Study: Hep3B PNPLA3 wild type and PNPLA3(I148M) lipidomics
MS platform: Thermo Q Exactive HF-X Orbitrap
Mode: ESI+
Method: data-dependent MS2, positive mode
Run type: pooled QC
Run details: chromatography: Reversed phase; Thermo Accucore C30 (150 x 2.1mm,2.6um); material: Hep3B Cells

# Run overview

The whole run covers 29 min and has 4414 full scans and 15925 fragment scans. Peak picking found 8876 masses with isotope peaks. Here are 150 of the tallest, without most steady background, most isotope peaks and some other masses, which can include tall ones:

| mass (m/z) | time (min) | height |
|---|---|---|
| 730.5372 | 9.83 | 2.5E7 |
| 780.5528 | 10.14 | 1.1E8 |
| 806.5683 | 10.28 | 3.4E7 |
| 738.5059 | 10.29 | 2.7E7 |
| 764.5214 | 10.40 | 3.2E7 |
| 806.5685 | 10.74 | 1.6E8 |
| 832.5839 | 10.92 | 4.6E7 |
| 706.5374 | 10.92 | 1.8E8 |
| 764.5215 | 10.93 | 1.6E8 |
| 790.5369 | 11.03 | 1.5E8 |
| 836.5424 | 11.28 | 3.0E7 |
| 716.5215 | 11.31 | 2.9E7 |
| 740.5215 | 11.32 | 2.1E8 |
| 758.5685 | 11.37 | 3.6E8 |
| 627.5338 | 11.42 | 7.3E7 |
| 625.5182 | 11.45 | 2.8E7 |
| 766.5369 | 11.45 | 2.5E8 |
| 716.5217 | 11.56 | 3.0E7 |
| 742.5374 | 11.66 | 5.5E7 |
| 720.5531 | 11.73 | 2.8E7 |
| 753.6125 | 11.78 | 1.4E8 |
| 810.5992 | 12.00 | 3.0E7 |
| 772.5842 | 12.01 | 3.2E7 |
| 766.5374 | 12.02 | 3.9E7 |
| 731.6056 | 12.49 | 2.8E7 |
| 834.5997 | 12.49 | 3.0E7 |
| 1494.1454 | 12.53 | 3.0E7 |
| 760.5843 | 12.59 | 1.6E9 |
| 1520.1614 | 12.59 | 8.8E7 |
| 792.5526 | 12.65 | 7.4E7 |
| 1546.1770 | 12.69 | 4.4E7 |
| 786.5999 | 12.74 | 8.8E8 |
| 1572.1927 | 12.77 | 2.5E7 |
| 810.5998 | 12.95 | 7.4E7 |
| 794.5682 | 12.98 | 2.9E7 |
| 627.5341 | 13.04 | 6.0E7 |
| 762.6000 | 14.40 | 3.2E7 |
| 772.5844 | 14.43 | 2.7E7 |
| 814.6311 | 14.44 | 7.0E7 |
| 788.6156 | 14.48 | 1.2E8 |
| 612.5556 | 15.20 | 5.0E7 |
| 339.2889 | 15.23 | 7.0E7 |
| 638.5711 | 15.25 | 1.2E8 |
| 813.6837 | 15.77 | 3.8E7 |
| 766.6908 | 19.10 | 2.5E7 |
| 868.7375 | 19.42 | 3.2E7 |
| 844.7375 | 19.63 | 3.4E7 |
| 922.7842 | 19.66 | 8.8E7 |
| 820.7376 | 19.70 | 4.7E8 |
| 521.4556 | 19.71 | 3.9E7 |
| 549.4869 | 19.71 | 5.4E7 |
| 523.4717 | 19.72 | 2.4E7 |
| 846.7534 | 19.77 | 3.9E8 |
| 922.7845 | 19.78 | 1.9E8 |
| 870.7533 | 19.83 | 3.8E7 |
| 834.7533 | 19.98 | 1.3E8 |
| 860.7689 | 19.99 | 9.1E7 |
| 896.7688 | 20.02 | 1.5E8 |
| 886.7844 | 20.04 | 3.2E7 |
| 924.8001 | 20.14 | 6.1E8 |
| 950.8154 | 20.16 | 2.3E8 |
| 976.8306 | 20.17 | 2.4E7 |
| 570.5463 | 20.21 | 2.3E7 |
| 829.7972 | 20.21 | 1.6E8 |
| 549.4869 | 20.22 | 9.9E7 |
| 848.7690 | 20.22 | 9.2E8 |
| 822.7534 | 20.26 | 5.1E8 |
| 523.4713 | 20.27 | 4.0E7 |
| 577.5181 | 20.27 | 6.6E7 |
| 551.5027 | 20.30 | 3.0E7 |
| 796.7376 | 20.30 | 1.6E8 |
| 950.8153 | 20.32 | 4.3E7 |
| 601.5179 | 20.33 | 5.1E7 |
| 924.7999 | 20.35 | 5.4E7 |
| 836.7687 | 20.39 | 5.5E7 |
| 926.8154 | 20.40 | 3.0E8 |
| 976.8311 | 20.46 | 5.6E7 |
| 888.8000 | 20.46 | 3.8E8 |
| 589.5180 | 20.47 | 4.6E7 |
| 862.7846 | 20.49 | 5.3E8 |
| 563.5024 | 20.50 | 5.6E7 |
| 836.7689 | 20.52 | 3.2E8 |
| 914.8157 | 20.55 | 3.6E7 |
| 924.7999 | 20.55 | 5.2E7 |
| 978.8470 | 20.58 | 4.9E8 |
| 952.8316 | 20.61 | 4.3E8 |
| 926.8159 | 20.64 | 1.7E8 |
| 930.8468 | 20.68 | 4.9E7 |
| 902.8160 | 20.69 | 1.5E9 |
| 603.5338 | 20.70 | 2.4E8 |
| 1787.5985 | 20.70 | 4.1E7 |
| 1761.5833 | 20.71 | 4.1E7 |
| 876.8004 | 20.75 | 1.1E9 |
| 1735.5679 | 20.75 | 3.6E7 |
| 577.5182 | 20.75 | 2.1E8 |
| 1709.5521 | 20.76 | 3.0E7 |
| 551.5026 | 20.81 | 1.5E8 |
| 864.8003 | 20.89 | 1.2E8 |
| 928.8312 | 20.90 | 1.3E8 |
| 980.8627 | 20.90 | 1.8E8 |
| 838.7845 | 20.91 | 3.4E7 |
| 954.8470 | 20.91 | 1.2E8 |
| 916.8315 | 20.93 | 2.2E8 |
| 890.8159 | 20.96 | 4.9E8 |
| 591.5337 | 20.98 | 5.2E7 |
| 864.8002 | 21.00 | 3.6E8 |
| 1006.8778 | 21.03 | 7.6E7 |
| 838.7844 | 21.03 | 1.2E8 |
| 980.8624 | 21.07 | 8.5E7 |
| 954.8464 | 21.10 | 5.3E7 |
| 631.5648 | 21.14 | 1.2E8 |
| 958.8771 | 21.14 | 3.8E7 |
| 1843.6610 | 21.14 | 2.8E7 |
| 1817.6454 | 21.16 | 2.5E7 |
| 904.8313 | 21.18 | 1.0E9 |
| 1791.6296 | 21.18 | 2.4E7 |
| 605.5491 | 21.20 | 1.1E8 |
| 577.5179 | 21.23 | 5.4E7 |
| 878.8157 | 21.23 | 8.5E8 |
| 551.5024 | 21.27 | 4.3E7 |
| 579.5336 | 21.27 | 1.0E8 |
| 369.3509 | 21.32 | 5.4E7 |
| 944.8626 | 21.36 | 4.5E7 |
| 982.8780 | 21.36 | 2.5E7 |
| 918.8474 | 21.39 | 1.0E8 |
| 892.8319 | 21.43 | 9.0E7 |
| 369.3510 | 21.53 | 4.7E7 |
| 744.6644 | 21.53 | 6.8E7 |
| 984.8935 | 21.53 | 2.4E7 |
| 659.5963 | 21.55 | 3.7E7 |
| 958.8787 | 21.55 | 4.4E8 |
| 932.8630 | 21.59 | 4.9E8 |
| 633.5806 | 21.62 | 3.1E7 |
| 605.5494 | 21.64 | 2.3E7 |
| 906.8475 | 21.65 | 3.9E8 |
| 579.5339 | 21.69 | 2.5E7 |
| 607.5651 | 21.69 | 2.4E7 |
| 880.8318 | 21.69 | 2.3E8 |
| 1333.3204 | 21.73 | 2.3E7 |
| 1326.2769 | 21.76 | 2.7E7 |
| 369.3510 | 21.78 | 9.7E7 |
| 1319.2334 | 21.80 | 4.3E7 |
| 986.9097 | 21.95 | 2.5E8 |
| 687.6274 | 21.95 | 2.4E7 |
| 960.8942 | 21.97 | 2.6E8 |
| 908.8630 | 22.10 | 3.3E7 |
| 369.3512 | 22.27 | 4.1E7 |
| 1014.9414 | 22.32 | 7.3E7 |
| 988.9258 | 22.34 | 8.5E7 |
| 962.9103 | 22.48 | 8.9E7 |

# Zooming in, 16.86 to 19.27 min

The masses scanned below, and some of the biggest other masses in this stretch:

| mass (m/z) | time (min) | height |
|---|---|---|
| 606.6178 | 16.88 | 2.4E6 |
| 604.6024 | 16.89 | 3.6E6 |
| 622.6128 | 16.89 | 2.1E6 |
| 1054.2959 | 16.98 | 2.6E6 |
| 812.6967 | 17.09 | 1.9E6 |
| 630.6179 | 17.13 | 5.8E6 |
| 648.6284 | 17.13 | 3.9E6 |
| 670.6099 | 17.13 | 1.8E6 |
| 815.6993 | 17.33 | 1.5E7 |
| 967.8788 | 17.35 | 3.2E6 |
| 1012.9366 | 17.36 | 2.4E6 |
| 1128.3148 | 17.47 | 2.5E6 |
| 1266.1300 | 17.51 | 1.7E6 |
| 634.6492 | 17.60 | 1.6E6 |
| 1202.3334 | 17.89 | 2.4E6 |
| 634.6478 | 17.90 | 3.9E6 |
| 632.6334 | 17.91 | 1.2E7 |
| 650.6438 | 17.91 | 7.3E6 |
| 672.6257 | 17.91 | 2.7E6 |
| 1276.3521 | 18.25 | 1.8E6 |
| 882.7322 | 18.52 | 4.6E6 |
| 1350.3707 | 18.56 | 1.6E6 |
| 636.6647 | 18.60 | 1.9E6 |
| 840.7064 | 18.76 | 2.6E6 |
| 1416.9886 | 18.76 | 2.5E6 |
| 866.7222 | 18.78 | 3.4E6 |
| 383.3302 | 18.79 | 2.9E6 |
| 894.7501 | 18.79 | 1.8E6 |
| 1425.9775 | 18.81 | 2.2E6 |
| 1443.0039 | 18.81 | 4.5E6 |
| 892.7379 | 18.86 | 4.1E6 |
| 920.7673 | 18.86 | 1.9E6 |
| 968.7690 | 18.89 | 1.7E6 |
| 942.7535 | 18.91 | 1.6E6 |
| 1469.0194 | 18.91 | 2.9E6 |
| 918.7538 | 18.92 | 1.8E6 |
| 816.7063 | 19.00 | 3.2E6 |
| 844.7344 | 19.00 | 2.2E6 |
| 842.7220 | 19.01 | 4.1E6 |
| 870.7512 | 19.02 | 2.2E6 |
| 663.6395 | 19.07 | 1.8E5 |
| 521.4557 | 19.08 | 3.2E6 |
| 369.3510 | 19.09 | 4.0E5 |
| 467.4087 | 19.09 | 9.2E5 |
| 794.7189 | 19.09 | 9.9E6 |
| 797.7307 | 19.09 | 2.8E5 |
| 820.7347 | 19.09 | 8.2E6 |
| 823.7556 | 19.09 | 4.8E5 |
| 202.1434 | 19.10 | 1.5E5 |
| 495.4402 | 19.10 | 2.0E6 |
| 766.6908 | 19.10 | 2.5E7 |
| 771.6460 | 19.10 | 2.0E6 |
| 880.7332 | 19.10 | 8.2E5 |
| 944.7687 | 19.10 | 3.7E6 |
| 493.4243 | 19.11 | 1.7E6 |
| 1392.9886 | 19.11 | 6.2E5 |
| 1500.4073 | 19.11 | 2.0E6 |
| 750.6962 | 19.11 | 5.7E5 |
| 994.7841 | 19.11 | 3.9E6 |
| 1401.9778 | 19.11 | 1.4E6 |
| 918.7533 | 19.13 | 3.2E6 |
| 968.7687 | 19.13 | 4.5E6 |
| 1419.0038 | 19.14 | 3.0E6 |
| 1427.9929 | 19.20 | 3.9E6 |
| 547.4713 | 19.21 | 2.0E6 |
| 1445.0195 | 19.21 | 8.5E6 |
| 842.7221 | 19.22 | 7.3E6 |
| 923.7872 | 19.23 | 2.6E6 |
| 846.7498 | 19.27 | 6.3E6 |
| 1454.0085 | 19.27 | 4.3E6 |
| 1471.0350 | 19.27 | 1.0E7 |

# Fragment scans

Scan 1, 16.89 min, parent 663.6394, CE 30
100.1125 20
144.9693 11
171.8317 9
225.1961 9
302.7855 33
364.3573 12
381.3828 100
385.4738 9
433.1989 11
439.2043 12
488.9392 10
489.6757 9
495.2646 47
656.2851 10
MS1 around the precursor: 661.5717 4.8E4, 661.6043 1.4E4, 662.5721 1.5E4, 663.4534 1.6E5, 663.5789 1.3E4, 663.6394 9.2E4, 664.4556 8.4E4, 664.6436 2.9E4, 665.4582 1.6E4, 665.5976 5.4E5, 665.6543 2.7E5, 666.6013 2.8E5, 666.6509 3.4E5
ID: Tentative composition C42H83N2O3+. This ion alone may not settle the call. The spectrum may be mixed.

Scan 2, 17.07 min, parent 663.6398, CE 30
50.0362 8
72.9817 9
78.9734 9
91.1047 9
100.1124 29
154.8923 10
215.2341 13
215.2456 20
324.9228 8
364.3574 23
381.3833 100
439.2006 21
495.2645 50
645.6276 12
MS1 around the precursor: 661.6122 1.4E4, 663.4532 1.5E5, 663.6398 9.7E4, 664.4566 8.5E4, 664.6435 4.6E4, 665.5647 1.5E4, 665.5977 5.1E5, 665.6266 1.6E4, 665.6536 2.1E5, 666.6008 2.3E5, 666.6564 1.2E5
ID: Tentative composition C42H83N2O3+. This ion alone may not settle the call. The spectrum may be mixed.

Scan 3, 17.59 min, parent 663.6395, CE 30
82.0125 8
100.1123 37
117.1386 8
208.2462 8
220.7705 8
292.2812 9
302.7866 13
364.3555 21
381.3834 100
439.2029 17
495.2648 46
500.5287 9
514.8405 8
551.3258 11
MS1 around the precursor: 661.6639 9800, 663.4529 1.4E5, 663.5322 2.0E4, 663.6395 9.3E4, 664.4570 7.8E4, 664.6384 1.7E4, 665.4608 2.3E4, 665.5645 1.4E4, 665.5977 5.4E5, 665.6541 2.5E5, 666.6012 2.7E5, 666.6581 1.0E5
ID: Formula: undetermined. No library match. The spectrum may be mixed.

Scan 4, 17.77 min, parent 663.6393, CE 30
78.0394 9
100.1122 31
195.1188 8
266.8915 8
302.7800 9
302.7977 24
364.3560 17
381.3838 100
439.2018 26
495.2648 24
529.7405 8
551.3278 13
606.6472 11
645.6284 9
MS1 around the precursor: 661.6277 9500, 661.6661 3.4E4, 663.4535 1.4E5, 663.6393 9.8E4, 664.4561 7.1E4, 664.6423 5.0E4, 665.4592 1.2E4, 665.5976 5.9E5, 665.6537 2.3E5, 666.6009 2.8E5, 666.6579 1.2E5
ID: Tentative composition C42H83N2O3+. This ion alone may not settle the call. (p = 0.88) The spectrum may be mixed.
Peak assignments:
100.1122 C6H14N+
381.3838 C24H49N2O+

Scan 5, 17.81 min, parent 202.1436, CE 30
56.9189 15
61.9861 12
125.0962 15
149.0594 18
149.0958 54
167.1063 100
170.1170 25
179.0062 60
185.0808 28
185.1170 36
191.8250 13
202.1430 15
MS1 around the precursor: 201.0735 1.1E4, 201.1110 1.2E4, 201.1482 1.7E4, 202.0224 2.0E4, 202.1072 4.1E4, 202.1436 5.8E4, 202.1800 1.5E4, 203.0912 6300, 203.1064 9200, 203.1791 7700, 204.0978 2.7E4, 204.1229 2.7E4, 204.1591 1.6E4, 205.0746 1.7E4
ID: Composition C10H20NO3+; not identified further. (p = 0.98).
Peak assignments:
125.0962 C8H13O+
149.0958 C10H13O+
167.1063 C10H15O2+
170.1170 C9H16NO2+
185.1170 C10H17O3+
202.1430 C10H20NO3+ (precursor)

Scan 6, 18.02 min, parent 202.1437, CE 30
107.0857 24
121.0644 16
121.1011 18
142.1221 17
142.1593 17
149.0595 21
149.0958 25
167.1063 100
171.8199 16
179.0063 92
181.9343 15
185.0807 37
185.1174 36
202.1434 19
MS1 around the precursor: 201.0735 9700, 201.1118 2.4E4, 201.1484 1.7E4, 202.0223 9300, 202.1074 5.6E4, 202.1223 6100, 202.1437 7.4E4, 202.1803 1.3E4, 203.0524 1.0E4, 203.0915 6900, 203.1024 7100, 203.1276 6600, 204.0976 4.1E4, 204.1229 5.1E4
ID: Ion C10H20NO3+, likely [M+NH4]+ of C10H16O3; structure open. (p = 0.77) The spectrum may be mixed.
Peak assignments:
107.0857 C8H11+
121.0644 C8H9O+
121.1011 C9H13+
149.0958 C10H13O+
167.1063 C10H15O2+
185.1174 C10H17O3+
202.1434 C10H20NO3+ (precursor)

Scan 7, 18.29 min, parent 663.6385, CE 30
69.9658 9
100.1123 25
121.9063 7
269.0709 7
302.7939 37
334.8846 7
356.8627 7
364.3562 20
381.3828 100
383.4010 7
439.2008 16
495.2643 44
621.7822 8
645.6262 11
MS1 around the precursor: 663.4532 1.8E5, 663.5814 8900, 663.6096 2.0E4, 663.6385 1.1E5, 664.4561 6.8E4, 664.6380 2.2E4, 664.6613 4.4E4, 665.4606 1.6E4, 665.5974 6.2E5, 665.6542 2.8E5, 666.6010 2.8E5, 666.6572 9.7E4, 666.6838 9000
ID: Composition C42H83N2O3+; not identified further. This ion alone may not settle the call. The spectrum may be mixed.

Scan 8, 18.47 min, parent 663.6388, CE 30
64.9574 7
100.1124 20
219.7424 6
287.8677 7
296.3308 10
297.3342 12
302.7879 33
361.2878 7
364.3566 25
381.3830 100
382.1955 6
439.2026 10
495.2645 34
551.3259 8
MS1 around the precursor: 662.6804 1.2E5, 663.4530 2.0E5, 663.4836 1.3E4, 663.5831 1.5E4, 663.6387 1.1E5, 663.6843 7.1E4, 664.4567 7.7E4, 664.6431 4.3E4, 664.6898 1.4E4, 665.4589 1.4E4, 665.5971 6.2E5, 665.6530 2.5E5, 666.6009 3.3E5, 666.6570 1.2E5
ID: Composition C42H83N2O3+; not identified further. This ion alone may not settle the call. The spectrum may be mixed.

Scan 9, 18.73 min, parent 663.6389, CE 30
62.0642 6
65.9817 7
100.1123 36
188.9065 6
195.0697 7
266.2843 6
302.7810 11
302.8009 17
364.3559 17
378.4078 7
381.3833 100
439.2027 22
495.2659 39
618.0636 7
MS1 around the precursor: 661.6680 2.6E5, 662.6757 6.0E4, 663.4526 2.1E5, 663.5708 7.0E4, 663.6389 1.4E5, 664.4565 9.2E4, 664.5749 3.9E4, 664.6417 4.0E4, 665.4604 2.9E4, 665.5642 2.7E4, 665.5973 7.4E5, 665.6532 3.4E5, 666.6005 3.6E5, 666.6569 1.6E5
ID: Composition C42H83N2O3+; not identified further. This ion alone may not settle the call. The spectrum may be mixed.

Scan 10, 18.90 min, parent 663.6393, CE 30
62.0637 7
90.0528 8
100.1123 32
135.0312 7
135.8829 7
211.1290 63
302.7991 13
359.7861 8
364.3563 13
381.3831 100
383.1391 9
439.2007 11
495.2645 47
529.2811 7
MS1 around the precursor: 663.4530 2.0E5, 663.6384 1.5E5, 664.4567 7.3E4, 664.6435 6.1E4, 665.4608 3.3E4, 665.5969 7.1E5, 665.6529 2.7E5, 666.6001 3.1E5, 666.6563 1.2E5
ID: Tentative composition C42H83N2O3+. This ion alone may not settle the call. The spectrum may be mixed.

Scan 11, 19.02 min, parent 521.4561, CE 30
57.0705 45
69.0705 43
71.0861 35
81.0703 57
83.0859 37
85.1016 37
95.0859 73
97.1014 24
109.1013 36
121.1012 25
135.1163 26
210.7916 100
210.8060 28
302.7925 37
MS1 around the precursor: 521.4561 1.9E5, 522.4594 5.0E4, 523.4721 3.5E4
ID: Composition C33H61O4+; not identified further. (p = 1.00).
Peak assignments:
57.0705 C4H9+
69.0705 C5H9+
71.0861 C5H11+
81.0703 C6H9+
83.0859 C6H11+
85.1016 C6H13+
95.0859 C7H11+
97.1014 C7H13+
109.1013 C8H13+
121.1012 C9H13+
135.1163 C10H15+

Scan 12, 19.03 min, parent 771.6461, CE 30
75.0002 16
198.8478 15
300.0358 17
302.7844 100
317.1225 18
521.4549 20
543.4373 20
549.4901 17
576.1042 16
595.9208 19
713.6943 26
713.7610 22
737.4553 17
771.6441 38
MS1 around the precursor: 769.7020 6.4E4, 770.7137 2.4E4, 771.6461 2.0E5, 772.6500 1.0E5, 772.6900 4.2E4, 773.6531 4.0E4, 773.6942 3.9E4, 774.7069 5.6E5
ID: Composition C47H88NaO6+; not identified further. This ion alone may not settle the call. Much of the strong signal is not assigned to this ion.

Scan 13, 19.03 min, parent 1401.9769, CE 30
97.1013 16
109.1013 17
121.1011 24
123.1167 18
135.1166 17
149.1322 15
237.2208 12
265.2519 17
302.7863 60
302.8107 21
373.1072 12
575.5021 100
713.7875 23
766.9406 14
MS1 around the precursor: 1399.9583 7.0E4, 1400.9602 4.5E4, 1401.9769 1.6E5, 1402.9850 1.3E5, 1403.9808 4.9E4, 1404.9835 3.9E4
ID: Tentative composition C77H143O17P2+. Much of the strong signal is not assigned to this ion.

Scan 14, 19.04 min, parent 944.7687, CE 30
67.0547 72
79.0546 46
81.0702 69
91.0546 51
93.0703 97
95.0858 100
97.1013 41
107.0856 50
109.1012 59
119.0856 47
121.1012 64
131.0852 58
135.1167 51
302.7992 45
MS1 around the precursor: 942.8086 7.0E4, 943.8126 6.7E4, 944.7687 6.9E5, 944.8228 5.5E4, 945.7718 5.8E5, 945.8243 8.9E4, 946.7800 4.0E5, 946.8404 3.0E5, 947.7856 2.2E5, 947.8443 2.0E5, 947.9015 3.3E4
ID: Tentative composition C61H102NO6+.
Peak assignments:
67.0547 C5H7+
79.0546 C6H7+
81.0702 C6H9+
91.0546 C7H7+
93.0703 C7H9+
95.0858 C7H11+
97.1013 C7H13+
107.0856 C8H11+
109.1012 C8H13+
119.0856 C9H11+
121.1012 C9H13+
131.0852 C10H11+
135.1167 C10H15+

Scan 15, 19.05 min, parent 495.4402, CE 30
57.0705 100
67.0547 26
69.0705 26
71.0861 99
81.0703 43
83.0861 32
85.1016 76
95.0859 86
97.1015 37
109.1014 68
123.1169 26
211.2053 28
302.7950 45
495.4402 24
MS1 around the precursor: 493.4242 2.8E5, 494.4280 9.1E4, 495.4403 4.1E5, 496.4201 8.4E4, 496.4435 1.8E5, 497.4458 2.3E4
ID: Ion C31H59O4+, likely [M+H-H2O]+ of C31H60O5; structure open. (p = 0.99). Class: Glycerolipids.
Peak assignments:
57.0705 C4H9+
67.0547 C5H7+
69.0705 C5H9+
71.0861 C5H11+
81.0703 C6H9+
83.0861 C6H11+
85.1016 C6H13+
95.0859 C7H11+
97.1015 C7H13+
109.1014 C8H13+
123.1169 C9H15+
211.2053 C14H27O+
495.4402 C31H59O4+ (precursor)

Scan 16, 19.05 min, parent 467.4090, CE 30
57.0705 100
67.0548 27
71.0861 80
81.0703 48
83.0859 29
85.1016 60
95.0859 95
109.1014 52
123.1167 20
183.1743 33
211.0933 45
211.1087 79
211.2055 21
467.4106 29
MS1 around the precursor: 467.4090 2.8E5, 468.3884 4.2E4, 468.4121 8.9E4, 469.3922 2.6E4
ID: Tentative composition C29H55O4+.
Peak assignments:
57.0705 C4H9+
67.0548 C5H7+
71.0861 C5H11+
81.0703 C6H9+
83.0859 C6H11+
85.1016 C6H13+
95.0859 C7H11+
109.1014 C8H13+
123.1167 C9H15+
183.1743 C12H23O+
211.2055 C14H27O+
467.4106 C29H55O4+ (precursor)

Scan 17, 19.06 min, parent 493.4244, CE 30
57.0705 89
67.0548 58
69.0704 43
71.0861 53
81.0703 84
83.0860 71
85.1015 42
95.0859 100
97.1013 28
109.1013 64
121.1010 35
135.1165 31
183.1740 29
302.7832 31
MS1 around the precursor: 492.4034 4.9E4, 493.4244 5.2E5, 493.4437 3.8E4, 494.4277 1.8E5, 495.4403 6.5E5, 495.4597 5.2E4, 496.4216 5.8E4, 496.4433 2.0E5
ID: Tentative composition C31H57O4+.
Peak assignments:
57.0705 C4H9+
67.0548 C5H7+
69.0704 C5H9+
71.0861 C5H11+
81.0703 C6H9+
83.0860 C6H11+
85.1015 C6H13+
95.0859 C7H11+
97.1013 C7H13+
109.1013 C8H13+
121.1010 C9H13+
135.1165 C10H15+
183.1740 C12H23O+

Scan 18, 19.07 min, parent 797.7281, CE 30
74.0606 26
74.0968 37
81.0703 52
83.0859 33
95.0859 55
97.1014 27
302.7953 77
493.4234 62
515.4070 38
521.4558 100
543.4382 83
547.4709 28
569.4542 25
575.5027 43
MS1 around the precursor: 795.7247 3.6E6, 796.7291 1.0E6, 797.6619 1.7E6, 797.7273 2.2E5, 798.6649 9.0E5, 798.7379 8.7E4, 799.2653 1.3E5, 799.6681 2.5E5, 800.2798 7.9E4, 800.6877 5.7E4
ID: Formula: undetermined. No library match. The spectrum may be mixed.

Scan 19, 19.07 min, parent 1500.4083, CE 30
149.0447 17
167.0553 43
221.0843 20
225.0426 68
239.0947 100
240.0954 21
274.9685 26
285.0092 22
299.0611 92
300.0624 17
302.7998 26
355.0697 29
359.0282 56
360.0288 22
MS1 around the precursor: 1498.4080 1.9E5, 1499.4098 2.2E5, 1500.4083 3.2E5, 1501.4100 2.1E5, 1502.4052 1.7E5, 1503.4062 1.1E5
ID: Reads as siloxane background ion. (p = 0.95)

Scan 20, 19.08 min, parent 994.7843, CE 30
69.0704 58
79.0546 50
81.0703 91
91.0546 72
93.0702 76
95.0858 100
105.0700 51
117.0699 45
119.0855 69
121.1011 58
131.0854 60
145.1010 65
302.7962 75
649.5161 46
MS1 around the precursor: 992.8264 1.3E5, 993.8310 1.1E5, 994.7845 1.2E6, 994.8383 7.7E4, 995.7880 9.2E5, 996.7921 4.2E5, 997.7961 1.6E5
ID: Tentative composition C65H104NO6+.
Peak assignments:
69.0704 C5H9+
79.0546 C6H7+
81.0703 C6H9+
91.0546 C7H7+
93.0702 C7H9+
95.0858 C7H11+
105.0700 C8H9+
117.0699 C9H9+
119.0855 C9H11+
121.1011 C9H13+
131.0854 C10H11+
145.1010 C11H13+

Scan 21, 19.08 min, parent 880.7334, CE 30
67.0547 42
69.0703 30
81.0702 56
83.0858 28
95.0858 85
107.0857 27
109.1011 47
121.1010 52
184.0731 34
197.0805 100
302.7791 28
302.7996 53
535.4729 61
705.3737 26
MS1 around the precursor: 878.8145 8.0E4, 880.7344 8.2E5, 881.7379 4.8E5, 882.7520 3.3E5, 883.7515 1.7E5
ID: Formula: undetermined. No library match.

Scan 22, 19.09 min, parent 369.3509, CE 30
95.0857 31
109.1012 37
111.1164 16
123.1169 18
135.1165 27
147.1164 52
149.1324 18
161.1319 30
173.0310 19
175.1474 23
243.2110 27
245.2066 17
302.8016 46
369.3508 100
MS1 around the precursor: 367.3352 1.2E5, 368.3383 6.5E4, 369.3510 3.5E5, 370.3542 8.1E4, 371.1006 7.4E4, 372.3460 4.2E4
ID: Composition C27H45+; not identified further. (p = 0.96).
Peak assignments:
95.0857 C7H11+
109.1012 C8H13+
111.1164 C8H15+
123.1169 C9H15+
135.1165 C10H15+
147.1164 C11H15+
149.1324 C11H17+
161.1319 C12H17+
243.2110 C18H27+
369.3508 C27H45+ (precursor)

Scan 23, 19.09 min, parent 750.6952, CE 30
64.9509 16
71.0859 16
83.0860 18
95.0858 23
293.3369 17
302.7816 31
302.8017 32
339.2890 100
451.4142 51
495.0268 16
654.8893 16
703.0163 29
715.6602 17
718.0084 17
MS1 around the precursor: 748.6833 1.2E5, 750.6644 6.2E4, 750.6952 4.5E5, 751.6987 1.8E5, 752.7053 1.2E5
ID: The fragments point to diacylglycerol: DG 18:1_26:1, C47H88O5, [M+NH4]+.
Peak assignments:
71.0859 C5H11+
83.0860 C6H11+
95.0858 C7H11+
451.4142 C29H55O3+
715.6602 C47H87O4+

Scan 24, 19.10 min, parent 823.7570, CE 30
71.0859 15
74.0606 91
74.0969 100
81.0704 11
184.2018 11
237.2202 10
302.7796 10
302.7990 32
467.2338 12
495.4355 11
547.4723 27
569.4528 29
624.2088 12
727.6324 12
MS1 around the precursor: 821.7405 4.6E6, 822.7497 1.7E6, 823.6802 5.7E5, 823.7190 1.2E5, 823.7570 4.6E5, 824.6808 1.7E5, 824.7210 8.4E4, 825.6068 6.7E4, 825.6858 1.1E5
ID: Formula: undetermined. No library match. The spectrum may be mixed.

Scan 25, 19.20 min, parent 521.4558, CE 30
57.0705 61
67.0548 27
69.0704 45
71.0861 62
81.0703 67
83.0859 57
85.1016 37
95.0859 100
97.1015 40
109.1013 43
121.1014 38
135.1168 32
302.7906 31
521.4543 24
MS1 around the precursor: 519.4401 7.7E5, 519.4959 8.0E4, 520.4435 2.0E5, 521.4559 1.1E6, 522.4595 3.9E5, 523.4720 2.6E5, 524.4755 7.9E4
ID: Comes out with scan 12, whose fragments include this mass, so it may be a piece formed before the scan. Without that clue: Composition C33H61O4+; not identified further. (p = 0.99). Class: Glycerolipids.
Peak assignments:
57.0705 C4H9+
67.0548 C5H7+
69.0704 C5H9+
71.0861 C5H11+
81.0703 C6H9+
83.0859 C6H11+
85.1016 C6H13+
95.0859 C7H11+
97.1015 C7H13+
109.1013 C8H13+
121.1014 C9H13+
135.1168 C10H15+
521.4543 C33H61O4+ (precursor)

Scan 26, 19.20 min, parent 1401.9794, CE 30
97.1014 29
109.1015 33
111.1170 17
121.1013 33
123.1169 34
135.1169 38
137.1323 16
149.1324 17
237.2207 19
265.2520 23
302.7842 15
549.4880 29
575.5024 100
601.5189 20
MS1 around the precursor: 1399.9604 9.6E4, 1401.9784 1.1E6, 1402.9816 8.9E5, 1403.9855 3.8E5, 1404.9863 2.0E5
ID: Tentative composition C77H143O17P2+. (p = 0.82).
Peak assignments:
97.1014 C7H13+
109.1015 C8H13+
111.1170 C8H15+
121.1013 C9H13+
123.1169 C9H15+
135.1169 C10H15+
137.1323 C10H17+
149.1324 C11H17+

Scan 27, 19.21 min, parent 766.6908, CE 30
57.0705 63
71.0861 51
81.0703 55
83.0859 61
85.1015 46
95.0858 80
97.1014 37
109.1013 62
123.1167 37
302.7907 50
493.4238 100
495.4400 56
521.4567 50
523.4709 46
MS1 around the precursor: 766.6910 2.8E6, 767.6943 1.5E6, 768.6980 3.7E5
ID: Lipid: TG 44:1 (C47H88O6, [M+NH4]+).
Peak assignments:
57.0705 C4H9+
71.0861 C5H11+
81.0703 C6H9+
83.0859 C6H11+
85.1015 C6H13+
95.0858 C7H11+
97.1014 C7H13+
109.1013 C8H13+
123.1167 C9H15+
521.4567 C33H61O4+

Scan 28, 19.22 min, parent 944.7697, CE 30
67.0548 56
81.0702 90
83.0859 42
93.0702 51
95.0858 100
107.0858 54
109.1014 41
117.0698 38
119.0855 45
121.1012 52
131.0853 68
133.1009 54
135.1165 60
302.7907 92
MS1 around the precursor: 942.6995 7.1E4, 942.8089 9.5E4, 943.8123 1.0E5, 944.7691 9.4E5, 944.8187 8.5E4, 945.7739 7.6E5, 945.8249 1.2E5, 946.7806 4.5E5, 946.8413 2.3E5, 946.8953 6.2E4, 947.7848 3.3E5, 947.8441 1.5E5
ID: Tentative composition C61H102NO6+. (p = 0.88). Class: Glycerolipids.
Peak assignments:
67.0548 C5H7+
81.0702 C6H9+
83.0859 C6H11+
93.0702 C7H9+
95.0858 C7H11+
107.0858 C8H11+
109.1014 C8H13+
117.0698 C9H9+
119.0855 C9H11+
121.1012 C9H13+
131.0853 C10H11+
133.1009 C10H13+
135.1165 C10H15+

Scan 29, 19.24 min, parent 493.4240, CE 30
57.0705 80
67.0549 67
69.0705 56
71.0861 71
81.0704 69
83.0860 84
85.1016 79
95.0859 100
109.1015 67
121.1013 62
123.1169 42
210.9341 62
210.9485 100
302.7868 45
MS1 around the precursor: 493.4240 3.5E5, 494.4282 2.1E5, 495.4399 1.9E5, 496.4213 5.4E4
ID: Composition C31H57O4+; not identified further. May be an in-source fragment. (p = 1.00).
Peak assignments:
57.0705 C4H9+
67.0549 C5H7+
69.0705 C5H9+
71.0861 C5H11+
81.0704 C6H9+
83.0860 C6H11+
85.1016 C6H13+
95.0859 C7H11+
109.1015 C8H13+
121.1013 C9H13+
123.1169 C9H15+

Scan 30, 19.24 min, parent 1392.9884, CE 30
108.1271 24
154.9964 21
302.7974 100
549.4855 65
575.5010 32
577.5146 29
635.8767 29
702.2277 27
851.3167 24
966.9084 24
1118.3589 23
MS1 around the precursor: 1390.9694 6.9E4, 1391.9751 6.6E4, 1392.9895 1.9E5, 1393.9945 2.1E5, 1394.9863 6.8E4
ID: Tentative composition C75H144NO17P2+. Much of the strong signal is not assigned to this ion.

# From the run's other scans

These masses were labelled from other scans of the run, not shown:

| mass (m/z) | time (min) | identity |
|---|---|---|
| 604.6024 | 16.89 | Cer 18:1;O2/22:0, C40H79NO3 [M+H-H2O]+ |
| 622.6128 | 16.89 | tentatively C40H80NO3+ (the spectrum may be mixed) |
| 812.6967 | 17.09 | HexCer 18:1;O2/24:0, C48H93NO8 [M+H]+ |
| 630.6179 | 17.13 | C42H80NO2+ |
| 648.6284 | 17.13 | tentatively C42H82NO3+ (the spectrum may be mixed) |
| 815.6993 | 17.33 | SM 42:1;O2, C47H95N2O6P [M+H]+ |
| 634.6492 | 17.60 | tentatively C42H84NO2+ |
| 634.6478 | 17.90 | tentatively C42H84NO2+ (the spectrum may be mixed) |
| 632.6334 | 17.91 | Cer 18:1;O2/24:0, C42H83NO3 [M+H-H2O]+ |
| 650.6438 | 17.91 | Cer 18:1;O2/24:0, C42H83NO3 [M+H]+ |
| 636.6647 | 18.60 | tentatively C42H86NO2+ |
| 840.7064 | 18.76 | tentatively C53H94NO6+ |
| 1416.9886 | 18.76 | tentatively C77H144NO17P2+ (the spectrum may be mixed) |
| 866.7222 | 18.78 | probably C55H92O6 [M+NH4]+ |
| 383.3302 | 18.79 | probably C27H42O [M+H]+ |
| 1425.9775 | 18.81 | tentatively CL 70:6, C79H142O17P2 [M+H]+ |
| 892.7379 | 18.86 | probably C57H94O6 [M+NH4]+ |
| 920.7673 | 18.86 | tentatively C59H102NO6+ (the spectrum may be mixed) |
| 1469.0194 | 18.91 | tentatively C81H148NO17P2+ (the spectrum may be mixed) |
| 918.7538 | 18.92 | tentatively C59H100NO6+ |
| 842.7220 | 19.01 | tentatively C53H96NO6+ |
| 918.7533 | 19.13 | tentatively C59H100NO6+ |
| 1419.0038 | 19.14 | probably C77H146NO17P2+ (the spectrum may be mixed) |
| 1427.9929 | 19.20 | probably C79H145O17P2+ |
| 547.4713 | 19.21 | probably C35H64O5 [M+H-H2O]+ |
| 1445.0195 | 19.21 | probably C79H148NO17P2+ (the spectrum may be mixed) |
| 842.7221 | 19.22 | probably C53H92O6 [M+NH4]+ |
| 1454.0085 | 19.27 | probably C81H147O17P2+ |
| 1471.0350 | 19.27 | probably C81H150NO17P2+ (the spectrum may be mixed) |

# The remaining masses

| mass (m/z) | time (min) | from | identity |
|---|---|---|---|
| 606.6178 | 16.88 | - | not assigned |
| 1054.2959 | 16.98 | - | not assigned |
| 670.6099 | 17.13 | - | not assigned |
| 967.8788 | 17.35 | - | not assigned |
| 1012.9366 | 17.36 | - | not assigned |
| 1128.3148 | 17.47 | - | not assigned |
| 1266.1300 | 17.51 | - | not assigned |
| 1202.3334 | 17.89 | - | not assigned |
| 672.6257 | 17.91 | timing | probably [M+Na]+ of the molecule that gives 650.6438 (Cer 18:1;O2/24:0) |
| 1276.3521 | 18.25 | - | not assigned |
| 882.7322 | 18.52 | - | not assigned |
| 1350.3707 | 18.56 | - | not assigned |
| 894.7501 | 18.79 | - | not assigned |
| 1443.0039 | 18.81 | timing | probably [M+NH4]+ of the molecule that gives 1425.9775 (tentatively CL 70:6) |
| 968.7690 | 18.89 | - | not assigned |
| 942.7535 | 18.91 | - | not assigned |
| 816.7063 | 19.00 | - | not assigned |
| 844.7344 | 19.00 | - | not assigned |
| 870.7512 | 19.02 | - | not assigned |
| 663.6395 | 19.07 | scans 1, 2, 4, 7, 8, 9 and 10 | tentatively C42H83N2O3+ (the spectrum may be mixed) |
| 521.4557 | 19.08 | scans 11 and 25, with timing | C33H61O4+, probably an in-source fragment of the molecule that gives 766.6908 (TG 44:1) |
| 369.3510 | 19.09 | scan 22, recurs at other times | C27H45+ (perhaps background, or a peak's tail) |
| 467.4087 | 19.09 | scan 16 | tentatively C29H55O4+ |
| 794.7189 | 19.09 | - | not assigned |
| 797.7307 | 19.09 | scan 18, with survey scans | probably an isotope peak of 794.7189 |
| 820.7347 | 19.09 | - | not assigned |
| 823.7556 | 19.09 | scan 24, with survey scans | probably an isotope peak of 820.7347 |
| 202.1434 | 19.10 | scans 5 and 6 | probably C10H16O3 [M+NH4]+ (the spectrum may be mixed) |
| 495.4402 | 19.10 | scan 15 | probably C31H60O5 [M+H-H2O]+ |
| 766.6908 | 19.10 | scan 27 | TG 44:1, C47H88O6 [M+NH4]+ |
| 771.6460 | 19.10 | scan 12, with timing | probably [M+Na]+ of the molecule that gives 766.6908 (TG 44:1) |
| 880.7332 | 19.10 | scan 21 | not assigned |
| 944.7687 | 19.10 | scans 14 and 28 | tentatively C61H102NO6+ |
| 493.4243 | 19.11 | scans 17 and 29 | tentatively C31H57O4+ |
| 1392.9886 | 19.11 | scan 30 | tentatively C75H144NO17P2+ (the spectrum may be mixed) |
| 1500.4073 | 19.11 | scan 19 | probably a siloxane background ion |
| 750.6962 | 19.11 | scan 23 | DG 18:1_26:1, C47H88O5 [M+NH4]+ |
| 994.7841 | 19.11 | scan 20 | tentatively C65H104NO6+ |
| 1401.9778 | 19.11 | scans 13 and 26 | tentatively C77H143O17P2+ (the spectrum may be mixed) |
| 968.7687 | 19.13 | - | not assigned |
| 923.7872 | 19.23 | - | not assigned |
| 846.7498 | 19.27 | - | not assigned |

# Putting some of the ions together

- At 17.91 min, 2 masses probably come from one molecule, Cer 18:1;O2/24:0 (C42H83NO3): 650.6438 [M+H]+ and 672.6257 [M+Na]+.
- At 18.81 min, 2 masses probably come from one molecule, tentatively CL 70:6 (C79H142O17P2): 1425.9775 [M+H]+ and 1443.0039 [M+NH4]+.
- At 19.10 min, 3 masses probably come from one molecule, TG 44:1 (C47H88O6): 766.6908 [M+NH4]+, 771.6460 [M+Na]+ and 521.4557 fragment.